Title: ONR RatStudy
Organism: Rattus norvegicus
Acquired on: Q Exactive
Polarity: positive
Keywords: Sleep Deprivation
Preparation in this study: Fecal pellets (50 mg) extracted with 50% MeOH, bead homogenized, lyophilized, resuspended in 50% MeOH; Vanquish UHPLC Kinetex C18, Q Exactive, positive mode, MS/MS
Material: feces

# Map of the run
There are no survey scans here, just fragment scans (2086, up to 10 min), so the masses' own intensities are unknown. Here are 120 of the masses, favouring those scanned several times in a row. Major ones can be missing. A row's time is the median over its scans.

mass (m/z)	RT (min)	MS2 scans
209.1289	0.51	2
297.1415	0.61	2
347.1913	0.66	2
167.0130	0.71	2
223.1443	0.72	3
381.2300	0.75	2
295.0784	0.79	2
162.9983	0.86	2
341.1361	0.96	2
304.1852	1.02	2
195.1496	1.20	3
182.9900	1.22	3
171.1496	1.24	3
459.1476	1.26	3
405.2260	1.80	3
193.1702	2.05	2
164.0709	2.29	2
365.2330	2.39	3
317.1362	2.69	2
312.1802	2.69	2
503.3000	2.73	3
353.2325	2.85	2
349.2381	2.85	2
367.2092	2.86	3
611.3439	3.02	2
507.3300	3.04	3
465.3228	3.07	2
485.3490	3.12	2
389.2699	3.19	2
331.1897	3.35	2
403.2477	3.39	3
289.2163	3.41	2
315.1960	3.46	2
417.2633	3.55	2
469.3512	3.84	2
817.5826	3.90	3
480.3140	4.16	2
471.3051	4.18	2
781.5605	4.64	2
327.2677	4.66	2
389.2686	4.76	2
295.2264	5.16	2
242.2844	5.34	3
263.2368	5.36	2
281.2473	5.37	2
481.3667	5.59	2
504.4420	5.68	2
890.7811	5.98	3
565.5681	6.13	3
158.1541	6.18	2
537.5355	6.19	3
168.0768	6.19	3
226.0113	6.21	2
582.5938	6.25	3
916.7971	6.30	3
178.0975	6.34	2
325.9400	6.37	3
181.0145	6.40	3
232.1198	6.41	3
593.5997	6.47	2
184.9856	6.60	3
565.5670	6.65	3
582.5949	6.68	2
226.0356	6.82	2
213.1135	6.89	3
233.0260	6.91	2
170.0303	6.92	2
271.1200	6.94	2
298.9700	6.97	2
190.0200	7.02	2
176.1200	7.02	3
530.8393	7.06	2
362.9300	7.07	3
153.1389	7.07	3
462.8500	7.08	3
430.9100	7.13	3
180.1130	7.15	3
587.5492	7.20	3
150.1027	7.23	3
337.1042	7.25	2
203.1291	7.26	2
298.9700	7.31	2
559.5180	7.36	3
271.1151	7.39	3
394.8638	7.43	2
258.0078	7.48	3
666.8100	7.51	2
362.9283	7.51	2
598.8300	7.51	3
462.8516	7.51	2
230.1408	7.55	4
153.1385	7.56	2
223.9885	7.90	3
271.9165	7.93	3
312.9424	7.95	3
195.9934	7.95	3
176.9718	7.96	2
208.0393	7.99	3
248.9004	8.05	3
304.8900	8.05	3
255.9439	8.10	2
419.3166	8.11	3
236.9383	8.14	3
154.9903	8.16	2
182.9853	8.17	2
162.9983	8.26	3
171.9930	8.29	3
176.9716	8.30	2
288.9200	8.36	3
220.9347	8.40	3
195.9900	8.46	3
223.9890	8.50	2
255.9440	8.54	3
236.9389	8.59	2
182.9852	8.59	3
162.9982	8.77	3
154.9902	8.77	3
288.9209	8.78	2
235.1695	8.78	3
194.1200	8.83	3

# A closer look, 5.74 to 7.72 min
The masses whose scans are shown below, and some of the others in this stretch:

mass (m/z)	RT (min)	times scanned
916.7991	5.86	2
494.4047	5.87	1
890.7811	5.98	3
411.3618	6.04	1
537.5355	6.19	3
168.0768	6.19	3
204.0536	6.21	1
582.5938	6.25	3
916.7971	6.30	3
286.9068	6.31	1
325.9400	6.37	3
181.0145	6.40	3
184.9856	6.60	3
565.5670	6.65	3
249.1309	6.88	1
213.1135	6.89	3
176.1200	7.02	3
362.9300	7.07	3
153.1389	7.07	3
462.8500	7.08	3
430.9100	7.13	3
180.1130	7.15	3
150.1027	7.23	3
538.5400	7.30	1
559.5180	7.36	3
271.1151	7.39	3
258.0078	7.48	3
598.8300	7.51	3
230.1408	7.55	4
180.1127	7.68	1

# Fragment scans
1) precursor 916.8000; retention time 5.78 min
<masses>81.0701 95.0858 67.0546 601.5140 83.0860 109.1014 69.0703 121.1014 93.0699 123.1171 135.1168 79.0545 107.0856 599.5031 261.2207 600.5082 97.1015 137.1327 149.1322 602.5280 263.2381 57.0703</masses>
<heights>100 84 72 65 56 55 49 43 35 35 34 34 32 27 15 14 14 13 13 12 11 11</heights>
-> Ion formula probably C57H106NO7+.

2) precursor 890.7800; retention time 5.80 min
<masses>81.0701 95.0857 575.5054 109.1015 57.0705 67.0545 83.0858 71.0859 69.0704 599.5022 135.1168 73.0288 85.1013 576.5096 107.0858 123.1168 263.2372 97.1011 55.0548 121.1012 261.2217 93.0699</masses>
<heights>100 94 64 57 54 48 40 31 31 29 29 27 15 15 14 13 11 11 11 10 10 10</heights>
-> Likely formula C55H100O7 ([M+NH4]+, ion C55H104NO7+). (p = 0.91) Likely class: Glycerolipids.

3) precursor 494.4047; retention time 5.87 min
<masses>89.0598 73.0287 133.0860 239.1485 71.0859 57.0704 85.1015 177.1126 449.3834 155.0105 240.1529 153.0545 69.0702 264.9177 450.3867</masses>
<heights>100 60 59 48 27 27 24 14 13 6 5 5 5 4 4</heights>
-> Likely formula C26H52O7 ([M+NH4]+, ion C26H56NO7+). (p = 0.90). Likely class: Carboxylic acids and derivatives.
Ranked candidates for C26H52O7 [M+NH4]+:
  CCCCCCCCCCCCCCCOCCOCCOCCOCCOCCOC=O (in silico): 9%
  CCCCCCCCCCCCCCCC(=O)OCCOCCOCCOCCOCCO: 5%
  not listed: 86%

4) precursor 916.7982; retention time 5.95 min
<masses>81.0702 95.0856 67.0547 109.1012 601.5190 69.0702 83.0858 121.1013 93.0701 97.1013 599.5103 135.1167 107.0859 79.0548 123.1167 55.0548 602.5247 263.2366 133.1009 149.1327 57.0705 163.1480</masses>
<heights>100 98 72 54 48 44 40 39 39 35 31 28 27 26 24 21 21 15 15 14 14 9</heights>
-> Composition C57H106NO7+; not identified further. (p = 0.91) Likely class: Glycerolipids.

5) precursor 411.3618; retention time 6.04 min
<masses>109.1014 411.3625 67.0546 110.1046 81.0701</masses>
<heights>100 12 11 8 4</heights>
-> Ion formula probably C29H47O+. (p = 0.89)

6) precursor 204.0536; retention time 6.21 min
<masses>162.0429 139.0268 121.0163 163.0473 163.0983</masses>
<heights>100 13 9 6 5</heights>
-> Composition C8H11KN3O+; not identified further. This ion alone may not settle the call. (p = 0.91)

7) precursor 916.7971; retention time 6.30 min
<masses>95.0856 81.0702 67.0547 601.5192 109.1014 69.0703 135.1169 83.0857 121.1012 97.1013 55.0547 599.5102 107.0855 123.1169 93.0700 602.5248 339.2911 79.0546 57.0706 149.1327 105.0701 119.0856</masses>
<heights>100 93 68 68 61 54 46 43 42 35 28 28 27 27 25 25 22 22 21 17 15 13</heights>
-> Composition C57H106NO7+; not identified further. (p = 0.91) Likely class: Glycerolipids.

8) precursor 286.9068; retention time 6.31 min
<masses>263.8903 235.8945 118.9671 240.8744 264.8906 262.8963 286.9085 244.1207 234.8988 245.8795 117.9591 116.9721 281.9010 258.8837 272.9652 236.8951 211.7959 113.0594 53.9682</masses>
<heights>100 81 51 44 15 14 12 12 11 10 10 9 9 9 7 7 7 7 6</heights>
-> Likely inorganic or metal-containing ion. (p = 0.80)

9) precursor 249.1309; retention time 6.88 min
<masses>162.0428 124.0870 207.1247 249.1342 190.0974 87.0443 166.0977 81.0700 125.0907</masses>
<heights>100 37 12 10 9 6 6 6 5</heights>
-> Low-mass fragments fit 81.0700 C6H9+.

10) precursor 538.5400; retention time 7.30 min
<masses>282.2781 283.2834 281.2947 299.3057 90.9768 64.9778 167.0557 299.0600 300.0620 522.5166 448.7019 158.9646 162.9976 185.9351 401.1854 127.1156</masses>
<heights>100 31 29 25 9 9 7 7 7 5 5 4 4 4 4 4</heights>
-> [M+H]+ of C34H68N2O2; a weak lead is N-[2-(hexadecanoylamino)ethyl]hexadecanamide, CCCCCCCCCCCCCCCC(=O)NCCNC(=O)CCCCCCCCCCCCCCC or something close to it. (p = 0.63) Likely class: Fatty Acyls. What was isolated is the M+1 isotope of that ion.

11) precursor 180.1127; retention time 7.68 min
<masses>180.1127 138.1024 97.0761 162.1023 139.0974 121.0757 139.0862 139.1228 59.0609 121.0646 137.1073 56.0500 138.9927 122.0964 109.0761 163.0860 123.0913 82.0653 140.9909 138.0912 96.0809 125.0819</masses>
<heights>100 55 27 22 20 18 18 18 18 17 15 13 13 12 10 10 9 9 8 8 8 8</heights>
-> Composition C9H14N3O+; not identified further. (p = 0.99)

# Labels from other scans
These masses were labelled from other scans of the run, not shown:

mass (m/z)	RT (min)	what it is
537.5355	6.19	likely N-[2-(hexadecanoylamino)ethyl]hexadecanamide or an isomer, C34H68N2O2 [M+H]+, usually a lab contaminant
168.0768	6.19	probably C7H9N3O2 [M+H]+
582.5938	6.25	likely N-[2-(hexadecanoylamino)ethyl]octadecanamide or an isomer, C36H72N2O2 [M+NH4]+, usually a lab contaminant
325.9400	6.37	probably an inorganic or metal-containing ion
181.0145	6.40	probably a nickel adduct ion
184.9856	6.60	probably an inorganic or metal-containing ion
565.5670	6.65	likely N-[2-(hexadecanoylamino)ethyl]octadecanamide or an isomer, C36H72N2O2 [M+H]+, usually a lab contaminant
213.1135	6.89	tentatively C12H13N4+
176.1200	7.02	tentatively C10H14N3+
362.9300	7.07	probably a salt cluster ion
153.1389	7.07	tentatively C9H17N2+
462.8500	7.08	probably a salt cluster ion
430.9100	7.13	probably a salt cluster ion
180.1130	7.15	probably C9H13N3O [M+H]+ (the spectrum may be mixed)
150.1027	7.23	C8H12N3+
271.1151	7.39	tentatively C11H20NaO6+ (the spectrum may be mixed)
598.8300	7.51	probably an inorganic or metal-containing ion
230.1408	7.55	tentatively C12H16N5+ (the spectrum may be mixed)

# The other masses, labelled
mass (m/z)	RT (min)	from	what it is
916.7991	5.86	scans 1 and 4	tentatively C57H106NO7+
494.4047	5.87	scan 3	probably C26H52O7 [M+NH4]+
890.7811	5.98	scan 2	probably C55H100O7 [M+NH4]+
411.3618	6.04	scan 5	tentatively C29H47O+
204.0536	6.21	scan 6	probably C8H11KN3O+
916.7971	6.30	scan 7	C57H106NO7+
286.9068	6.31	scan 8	probably an inorganic or metal-containing ion
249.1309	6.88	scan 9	unknown
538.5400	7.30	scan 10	perhaps an isotope peak of C34H69N2O2+
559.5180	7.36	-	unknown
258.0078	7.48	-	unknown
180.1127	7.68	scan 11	C9H14N3O+